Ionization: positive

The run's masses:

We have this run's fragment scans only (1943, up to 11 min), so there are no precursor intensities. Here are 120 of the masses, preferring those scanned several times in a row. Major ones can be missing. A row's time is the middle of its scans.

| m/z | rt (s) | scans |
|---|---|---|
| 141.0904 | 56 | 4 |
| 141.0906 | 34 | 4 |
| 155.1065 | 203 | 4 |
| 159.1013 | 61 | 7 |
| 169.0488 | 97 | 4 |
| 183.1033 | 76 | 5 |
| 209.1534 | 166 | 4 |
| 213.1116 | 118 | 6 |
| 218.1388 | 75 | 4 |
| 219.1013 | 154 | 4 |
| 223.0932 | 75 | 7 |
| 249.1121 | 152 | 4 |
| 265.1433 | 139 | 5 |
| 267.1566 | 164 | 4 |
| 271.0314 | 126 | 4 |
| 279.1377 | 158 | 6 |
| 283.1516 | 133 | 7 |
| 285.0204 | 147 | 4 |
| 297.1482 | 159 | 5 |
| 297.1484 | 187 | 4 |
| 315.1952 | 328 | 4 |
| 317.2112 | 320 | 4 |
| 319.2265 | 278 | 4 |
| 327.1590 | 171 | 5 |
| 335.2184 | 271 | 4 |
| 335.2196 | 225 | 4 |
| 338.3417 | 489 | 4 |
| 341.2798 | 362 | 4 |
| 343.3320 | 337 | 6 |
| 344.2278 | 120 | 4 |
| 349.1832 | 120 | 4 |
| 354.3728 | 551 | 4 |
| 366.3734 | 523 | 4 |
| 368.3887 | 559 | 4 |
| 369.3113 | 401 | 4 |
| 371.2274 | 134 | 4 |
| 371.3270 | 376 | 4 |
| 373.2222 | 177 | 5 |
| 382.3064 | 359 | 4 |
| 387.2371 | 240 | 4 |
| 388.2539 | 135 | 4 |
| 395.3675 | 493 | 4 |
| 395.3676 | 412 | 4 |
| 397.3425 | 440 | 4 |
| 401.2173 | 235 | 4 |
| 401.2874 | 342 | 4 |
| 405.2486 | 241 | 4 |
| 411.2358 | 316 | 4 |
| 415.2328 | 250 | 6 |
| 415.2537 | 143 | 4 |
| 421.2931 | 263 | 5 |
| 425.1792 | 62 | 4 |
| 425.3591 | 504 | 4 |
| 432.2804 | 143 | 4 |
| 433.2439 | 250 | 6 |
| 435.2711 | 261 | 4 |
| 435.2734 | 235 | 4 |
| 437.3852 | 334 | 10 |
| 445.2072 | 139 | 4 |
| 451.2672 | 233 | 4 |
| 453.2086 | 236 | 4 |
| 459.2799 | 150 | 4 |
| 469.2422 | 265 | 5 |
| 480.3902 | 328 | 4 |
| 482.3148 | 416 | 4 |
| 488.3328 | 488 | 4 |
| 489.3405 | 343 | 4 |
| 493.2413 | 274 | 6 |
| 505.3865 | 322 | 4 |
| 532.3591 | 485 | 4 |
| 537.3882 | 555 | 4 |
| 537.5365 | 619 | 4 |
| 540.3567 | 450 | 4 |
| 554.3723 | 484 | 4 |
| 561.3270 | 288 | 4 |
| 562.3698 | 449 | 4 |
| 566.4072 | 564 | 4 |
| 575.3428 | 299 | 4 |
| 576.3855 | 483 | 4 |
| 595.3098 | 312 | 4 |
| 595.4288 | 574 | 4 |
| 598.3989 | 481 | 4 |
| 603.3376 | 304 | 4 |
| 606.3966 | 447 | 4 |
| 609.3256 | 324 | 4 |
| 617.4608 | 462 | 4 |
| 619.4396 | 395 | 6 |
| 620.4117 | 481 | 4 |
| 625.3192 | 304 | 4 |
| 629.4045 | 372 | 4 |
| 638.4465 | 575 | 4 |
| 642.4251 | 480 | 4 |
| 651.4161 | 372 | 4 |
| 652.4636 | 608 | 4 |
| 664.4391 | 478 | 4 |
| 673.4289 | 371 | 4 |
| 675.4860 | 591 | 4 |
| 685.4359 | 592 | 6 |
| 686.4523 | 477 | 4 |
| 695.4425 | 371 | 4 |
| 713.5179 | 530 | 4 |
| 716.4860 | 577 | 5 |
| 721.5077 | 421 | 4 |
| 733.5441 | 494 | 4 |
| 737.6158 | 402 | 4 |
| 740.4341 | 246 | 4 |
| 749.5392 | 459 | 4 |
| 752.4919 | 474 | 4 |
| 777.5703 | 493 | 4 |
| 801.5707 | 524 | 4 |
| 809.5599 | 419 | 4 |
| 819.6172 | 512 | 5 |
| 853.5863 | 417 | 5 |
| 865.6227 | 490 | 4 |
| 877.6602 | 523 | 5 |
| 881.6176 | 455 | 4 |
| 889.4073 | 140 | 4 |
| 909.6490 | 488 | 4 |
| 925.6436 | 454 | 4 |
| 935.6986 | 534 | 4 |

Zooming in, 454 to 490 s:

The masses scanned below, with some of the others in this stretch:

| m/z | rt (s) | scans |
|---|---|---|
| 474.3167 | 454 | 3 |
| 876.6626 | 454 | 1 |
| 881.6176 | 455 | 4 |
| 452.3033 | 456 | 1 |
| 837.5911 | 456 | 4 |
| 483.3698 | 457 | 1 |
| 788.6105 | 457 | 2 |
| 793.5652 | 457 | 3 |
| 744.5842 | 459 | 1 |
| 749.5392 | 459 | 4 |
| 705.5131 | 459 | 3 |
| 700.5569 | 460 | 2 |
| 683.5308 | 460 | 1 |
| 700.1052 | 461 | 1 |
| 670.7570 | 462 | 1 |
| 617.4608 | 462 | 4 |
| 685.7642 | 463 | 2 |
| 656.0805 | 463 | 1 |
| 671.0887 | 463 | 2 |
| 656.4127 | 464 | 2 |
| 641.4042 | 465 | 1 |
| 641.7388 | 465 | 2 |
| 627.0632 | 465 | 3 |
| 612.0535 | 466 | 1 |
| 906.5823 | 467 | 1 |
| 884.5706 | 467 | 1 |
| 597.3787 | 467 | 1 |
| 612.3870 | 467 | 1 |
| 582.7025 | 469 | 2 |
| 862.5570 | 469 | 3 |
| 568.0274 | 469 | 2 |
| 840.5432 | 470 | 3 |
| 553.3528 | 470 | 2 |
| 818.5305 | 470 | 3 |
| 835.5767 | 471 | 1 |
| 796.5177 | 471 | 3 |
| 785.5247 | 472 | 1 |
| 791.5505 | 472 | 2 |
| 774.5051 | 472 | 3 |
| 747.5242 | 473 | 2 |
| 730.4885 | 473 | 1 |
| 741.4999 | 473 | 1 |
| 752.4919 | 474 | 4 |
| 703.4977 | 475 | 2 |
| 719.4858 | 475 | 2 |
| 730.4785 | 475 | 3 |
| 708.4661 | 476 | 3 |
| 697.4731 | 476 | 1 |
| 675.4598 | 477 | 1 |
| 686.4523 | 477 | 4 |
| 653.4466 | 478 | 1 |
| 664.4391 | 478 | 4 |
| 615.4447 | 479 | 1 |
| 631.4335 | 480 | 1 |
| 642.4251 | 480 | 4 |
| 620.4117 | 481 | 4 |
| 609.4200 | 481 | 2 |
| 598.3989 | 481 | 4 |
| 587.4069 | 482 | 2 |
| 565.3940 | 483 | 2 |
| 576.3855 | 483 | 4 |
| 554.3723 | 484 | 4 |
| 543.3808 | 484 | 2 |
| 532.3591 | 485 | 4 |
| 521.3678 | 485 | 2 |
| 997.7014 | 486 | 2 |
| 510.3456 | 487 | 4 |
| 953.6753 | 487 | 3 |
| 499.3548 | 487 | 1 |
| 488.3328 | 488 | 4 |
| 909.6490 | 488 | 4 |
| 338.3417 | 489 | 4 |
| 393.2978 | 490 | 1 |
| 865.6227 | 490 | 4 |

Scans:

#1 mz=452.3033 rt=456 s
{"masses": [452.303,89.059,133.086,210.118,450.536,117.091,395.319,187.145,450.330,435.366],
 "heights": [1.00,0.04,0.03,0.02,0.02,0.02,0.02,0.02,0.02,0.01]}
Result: By mass alone: 133.086 C6H13O3+, 117.091 C6H13O2+, 89.059 C4H9O2+.

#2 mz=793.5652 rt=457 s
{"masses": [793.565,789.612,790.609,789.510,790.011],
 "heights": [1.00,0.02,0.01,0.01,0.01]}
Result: Ion formula probably C40H82NaO13+. Another ion of the same compound would help confirm this.

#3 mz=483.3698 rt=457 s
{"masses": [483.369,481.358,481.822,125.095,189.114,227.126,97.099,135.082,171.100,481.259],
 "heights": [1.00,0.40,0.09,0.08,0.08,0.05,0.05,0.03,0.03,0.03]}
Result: Ion formula probably C28H51O6+. A better scan would help confirm this.

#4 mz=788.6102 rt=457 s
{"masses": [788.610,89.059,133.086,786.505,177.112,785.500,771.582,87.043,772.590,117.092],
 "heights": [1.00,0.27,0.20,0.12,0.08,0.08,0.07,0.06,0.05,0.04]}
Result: Likely formula C40H82O13 ([M+NH4]+, ion C40H86NO13+).
Ranked candidates for C40H82O13 [M+NH4]+:
CCCCCCCCCCCCCCCCOCCOCCOCCOCCOCCOCCOCCOCCOCCOCCOCCOCCO 0.31
something else 0.69
Peak formulas, by exact mass:
89.059 C4H9O2+
133.086 C6H13O3+
177.112 C8H17O4+
771.582 C40H83O13+
788.610 C40H86NO13+ precursor

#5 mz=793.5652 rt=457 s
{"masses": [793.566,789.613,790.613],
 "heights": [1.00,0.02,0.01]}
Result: Comes out with scan 4, and together they fit one molecule, C40H82O13, as [M+NH4]+ there and [M+Na]+ here. That would make the ion C40H82NaO13+.

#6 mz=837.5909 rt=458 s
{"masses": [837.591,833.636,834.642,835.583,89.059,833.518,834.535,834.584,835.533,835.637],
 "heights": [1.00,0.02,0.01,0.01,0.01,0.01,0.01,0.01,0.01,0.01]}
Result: Ion formula probably C42H86NaO14+. Another ion of the same compound would help confirm this.

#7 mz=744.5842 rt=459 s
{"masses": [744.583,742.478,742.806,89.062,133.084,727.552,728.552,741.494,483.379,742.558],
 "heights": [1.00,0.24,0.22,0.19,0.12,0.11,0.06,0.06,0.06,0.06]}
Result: Ion formula probably C38H82NO12+. A better scan would help confirm this.

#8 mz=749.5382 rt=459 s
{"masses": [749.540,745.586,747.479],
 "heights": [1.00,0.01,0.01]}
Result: Ion formula probably C38H78NaO12+. Another ion of the same compound would help confirm this.

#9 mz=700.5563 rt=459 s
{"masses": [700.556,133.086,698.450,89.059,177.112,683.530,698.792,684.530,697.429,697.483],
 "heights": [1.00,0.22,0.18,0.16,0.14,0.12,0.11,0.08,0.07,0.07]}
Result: Likely CCCCCCCCCCCCCCCCOCCOCCOCCOCCOCCOCCOCCOCCOCCOCCO or a close isomer (C36H74O11, [M+NH4]+).

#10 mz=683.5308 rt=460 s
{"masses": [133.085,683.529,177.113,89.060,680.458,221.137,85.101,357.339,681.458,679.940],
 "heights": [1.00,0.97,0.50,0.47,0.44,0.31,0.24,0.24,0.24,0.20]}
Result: Appears at about the same time as scan 9, and the two masses fit one molecule, C36H74O11, as [M+NH4]+ there and [M+H]+ here. The ion is then C36H75O11+.

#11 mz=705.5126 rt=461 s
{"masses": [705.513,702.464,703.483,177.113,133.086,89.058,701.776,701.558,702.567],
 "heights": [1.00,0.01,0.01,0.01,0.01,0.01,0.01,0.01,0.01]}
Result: Elutes with scan 9, and the two masses fit one molecule, C36H74O11, as [M+NH4]+ there and [M+Na]+ here. The ion is then C36H74NaO11+.

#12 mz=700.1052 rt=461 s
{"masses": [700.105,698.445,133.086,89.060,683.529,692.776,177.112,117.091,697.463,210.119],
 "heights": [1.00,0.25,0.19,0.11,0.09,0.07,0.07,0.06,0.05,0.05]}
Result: By mass alone: 133.086 C6H13O3+, 117.091 C6H13O2+, 89.060 C4H9O2+.

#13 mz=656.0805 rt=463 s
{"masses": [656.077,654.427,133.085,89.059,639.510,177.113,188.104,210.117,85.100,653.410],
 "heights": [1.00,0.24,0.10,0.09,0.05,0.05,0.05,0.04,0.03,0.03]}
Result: By mass alone: 89.059 C4H9O2+.

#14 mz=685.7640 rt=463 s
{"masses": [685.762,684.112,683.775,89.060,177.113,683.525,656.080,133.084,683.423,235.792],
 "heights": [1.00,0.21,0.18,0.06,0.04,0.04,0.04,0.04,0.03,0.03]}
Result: By mass alone: 89.060 C4H9O2+.

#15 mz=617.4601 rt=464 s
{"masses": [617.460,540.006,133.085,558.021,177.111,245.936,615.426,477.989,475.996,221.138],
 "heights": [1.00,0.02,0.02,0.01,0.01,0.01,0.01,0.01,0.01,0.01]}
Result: Ion formula probably C32H66NaO9+. Another ion of the same compound would help confirm this.

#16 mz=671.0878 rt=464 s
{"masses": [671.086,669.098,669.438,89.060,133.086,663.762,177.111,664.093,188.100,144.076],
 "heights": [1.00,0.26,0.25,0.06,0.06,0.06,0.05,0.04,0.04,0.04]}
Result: By mass alone: 144.076 C5H10N3O2+, 133.086 C6H13O3+, 89.060 C4H9O2+.

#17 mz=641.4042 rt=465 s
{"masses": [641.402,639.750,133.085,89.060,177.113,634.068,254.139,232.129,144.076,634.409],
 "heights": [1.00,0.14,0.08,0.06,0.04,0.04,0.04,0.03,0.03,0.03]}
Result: Ion formula probably C36H58NaO8+. A better scan would help confirm this.

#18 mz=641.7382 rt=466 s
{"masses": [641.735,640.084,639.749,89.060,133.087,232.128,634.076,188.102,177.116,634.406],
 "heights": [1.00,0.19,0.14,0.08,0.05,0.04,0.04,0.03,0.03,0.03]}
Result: By mass alone: 89.060 C4H9O2+.

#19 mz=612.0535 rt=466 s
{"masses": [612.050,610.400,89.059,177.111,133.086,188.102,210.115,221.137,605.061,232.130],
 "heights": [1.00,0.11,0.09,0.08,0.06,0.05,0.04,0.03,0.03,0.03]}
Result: By mass alone: 133.086 C6H13O3+, 89.059 C4H9O2+.

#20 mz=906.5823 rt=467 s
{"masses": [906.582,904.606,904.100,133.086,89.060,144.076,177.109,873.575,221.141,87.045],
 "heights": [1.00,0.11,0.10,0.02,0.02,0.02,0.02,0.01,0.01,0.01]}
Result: By mass alone: 144.076 C5H10N3O2+, 133.086 C6H13O3+, 89.060 C4H9O2+.

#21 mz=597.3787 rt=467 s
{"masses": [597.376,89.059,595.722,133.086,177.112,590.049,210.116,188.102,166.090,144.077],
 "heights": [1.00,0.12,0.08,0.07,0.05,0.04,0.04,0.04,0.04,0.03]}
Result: By mass alone: 133.086 C6H13O3+, 89.059 C4H9O2+.

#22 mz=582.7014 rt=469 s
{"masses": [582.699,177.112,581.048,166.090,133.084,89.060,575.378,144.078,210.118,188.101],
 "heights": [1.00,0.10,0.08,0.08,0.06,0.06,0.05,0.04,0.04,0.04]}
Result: By mass alone: 89.060 C4H9O2+.

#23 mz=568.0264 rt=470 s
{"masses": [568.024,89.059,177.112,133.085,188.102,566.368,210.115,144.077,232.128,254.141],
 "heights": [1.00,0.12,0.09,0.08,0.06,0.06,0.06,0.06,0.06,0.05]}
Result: By mass alone: 89.059 C4H9O2+.

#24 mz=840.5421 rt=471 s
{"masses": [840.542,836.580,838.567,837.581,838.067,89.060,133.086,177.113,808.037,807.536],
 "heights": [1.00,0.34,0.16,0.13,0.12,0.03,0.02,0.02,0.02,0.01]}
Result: By mass alone: 133.086 C6H13O3+, 89.060 C4H9O2+.

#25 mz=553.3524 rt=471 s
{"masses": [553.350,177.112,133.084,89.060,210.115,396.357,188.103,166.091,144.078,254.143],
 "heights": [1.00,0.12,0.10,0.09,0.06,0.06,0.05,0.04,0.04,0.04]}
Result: Ion formula probably C32H50NaO6+. A better scan would help confirm this.

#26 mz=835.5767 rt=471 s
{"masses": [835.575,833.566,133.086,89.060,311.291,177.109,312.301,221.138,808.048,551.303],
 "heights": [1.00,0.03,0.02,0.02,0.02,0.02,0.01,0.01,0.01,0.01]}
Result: Ion formula probably C42H84NaO14+. Another ion of the same compound would help confirm this.

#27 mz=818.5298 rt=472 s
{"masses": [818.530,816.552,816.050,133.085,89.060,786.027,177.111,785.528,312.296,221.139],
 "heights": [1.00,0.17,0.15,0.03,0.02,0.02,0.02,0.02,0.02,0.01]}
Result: Ion formula probably C46H77NO9P+. A better scan would help confirm this.

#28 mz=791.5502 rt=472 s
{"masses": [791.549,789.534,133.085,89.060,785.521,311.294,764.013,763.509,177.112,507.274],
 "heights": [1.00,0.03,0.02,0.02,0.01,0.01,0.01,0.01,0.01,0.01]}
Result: Ion formula probably C40H80NaO13+.

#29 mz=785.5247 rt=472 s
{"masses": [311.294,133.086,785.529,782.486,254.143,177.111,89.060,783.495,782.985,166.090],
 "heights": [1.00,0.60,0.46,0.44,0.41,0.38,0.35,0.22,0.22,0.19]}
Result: By mass alone: 89.060 C4H9O2+.

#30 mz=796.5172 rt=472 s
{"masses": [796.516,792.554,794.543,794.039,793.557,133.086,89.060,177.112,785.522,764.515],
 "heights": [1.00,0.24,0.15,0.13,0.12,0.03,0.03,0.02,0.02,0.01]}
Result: By mass alone: 133.086 C6H13O3+, 89.060 C4H9O2+.

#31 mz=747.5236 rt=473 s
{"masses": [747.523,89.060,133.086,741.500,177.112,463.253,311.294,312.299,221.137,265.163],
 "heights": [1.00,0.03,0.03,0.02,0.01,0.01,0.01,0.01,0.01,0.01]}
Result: Ion formula probably C38H76NaO12+.
Ranked candidates for C38H76O12 [M+Na]+:
CCCCCCCCCCCCCCCCCC(=O)OCCOCCOCCOCCOCCOCCOCCOCCOCCOCCO 0.48
something else 0.52
Peak formulas, by exact mass:
89.060 C4H9O2+
133.086 C6H13O3+
177.112 C8H17O4+
311.294 C20H39O2+
463.253 C20H40NaO10+
747.523 C38H76NaO12+ precursor

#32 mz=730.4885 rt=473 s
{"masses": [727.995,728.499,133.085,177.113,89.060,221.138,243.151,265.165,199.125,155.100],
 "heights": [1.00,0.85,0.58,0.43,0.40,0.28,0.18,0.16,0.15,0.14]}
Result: By mass alone: 89.060 C4H9O2+.

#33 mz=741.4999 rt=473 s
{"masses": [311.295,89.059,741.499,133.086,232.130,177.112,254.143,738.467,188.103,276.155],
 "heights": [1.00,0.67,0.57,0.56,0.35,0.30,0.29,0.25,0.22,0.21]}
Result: By mass alone: 133.086 C6H13O3+, 89.059 C4H9O2+.

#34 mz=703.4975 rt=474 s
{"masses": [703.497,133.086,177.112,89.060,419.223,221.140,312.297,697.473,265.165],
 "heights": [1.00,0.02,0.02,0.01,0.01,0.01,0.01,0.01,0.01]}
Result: Likely formula C36H72O11 ([M+Na]+, ion C36H72NaO11+). Class: Fatty Acyls. A better scan would help confirm this.
Ranked candidates for C36H72O11 [M+Na]+:
CCCCCCCCCCCCCCCCCC(=O)OCCOCCOCCOCCOCCOCCOCCOCCOCCO 0.35
something else 0.65
Peak formulas, by exact mass:
89.060 C4H9O2+
133.086 C6H13O3+
177.112 C8H17O4+
265.165 C12H25O6+
703.497 C36H72NaO11+ precursor

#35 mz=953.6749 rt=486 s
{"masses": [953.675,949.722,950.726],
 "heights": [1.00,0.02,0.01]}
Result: Ion formula probably C48H98NaO16+. Another ion of the same compound would help confirm this.

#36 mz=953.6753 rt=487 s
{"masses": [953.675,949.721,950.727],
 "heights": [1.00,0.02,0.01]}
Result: Ion formula probably C48H98NaO16+. Another ion of the same compound would help confirm this.

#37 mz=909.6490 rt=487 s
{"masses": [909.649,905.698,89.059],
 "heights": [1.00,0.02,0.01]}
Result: Ion formula probably C46H94NaO15+. Another ion of the same compound would help confirm this.

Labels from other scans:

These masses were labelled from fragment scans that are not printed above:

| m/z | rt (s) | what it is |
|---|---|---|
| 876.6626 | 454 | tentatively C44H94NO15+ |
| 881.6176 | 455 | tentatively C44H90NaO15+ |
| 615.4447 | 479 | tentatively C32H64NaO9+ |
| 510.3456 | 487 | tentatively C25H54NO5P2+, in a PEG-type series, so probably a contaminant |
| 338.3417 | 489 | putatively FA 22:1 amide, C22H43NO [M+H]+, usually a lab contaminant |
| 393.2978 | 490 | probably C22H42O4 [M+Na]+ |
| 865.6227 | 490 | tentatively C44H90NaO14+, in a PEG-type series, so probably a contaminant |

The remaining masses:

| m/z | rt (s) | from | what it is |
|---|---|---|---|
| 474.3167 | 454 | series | probably an ethoxylated polymer, one of a series with steps of C2H4O |
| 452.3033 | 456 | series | probably an ethoxylated polymer, one of a series with steps of C2H4O |
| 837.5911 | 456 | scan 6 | tentatively C42H86NaO14+ |
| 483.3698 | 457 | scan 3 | tentatively C28H51O6+ |
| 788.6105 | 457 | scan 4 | probably C40H82O13 [M+NH4]+ |
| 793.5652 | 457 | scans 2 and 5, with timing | probably [M+Na]+ of the molecule that gives 788.6105 (C40H82O13) |
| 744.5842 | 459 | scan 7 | tentatively C38H82NO12+ |
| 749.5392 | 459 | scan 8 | tentatively C38H78NaO12+ |
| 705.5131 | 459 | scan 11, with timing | probably [M+Na]+ of the molecule that gives 700.5569 (C36H74O11), usually a lab contaminant |
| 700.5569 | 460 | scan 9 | likely CCCCCCCCCCCCCCCCOCCOCCOCCOCCOCCOCCOCCOCCOCCOCCO or an isomer, C36H74O11 [M+NH4]+, usually a lab contaminant |
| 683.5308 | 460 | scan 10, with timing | probably [M+H]+ of the molecule that gives 700.5569 (C36H74O11), usually a lab contaminant |
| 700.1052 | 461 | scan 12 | unknown |
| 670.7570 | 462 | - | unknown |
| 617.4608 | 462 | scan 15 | tentatively C32H66NaO9+ |
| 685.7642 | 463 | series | probably an ethoxylated polymer, one of a series with steps of C2H4O |
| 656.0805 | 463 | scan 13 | unknown |
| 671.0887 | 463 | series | probably an ethoxylated polymer, one of a series with steps of C2H4O |
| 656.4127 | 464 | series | probably an ethoxylated polymer, one of a series with steps of C2H4O |
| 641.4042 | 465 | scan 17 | tentatively C36H58NaO8+ |
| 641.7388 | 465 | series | probably an ethoxylated polymer, one of a series with steps of C2H4O |
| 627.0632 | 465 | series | probably an ethoxylated polymer, one of a series with steps of C2H4O |
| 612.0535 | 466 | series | probably an ethoxylated polymer, one of a series with steps of C2H4O |
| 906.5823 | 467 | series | probably an ethoxylated polymer, one of a series with steps of C2H4O |
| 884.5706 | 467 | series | probably an ethoxylated polymer, one of a series with steps of C2H4O |
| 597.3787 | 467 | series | probably an ethoxylated polymer, one of a series with steps of C2H4O |
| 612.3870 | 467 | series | probably an ethoxylated polymer, one of a series with steps of C2H4O |
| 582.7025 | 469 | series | probably an ethoxylated polymer, one of a series with steps of C2H4O |
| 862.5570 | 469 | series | probably an ethoxylated polymer, one of a series with steps of C2H4O |
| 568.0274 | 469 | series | probably an ethoxylated polymer, one of a series with steps of C2H4O |
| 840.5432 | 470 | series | probably an ethoxylated polymer, one of a series with steps of C2H4O |
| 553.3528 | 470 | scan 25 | tentatively C32H50NaO6+, in a PEG-type series, so probably a contaminant |
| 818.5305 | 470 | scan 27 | tentatively C46H77NO9P+, in a PEG-type series, so probably a contaminant |
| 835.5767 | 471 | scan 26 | tentatively C42H84NaO14+ |
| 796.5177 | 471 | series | probably an ethoxylated polymer, one of a series with steps of C2H4O |
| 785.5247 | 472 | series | probably an ethoxylated polymer, one of a series with steps of C2H4O |
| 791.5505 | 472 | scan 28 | tentatively C40H80NaO13+ |
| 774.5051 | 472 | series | probably an ethoxylated polymer, one of a series with steps of C2H4O |
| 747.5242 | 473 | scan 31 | tentatively C38H76NaO12+ |
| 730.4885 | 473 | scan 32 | unknown |
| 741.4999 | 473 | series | probably an ethoxylated polymer, one of a series with steps of C2H4O |
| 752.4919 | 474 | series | probably an ethoxylated polymer, one of a series with steps of C2H4O |
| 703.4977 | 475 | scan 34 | probably C36H72O11 [M+Na]+ |
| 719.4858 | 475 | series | probably an ethoxylated polymer, one of a series with steps of C2H4O |
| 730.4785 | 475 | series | probably an ethoxylated polymer, one of a series with steps of C2H4O |
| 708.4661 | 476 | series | probably an ethoxylated polymer, one of a series with steps of C2H4O |
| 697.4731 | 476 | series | probably an ethoxylated polymer, one of a series with steps of C2H4O |
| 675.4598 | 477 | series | probably an ethoxylated polymer, one of a series with steps of C2H4O |
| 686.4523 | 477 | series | probably an ethoxylated polymer, one of a series with steps of C2H4O |
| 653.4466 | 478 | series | probably an ethoxylated polymer, one of a series with steps of C2H4O |
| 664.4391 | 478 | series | probably an ethoxylated polymer, one of a series with steps of C2H4O |
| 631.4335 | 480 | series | probably an ethoxylated polymer, one of a series with steps of C2H4O |
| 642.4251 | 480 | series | probably an ethoxylated polymer, one of a series with steps of C2H4O |
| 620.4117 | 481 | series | probably an ethoxylated polymer, one of a series with steps of C2H4O |
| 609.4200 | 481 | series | probably an ethoxylated polymer, one of a series with steps of C2H4O |
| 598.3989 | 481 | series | probably an ethoxylated polymer, one of a series with steps of C2H4O |
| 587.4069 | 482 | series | probably an ethoxylated polymer, one of a series with steps of C2H4O |
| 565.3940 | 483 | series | probably an ethoxylated polymer, one of a series with steps of C2H4O |
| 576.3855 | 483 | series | probably an ethoxylated polymer, one of a series with steps of C2H4O |
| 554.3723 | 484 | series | probably an ethoxylated polymer, one of a series with steps of C2H4O |
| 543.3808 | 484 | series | probably an ethoxylated polymer, one of a series with steps of C2H4O |
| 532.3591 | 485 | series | probably an ethoxylated polymer, one of a series with steps of C2H4O |
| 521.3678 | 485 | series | probably an ethoxylated polymer, one of a series with steps of C2H4O |
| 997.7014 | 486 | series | probably an ethoxylated polymer, one of a series with steps of C2H4O |
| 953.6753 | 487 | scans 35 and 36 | tentatively C48H98NaO16+, in a PEG-type series, so probably a contaminant |
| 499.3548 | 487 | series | probably an ethoxylated polymer, one of a series with steps of C2H4O |
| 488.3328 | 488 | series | probably an ethoxylated polymer, one of a series with steps of C2H4O |
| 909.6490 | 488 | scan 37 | tentatively C46H94NaO15+, in a PEG-type series, so probably a contaminant |

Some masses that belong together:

- At 457 s, 2 masses probably come from one molecule, C40H82O13: 788.6105 [M+NH4]+ and 793.5652 [M+Na]+.
- At 460 s, 3 masses probably come from one molecule, likely CCCCCCCCCCCCCCCCOCCOCCOCCOCCOCCOCCOCCOCCOCCOCCO or an isomer (C36H74O11), usually a lab contaminant: 700.5569 [M+NH4]+, 683.5308 [M+H]+ and 705.5131 [M+Na]+.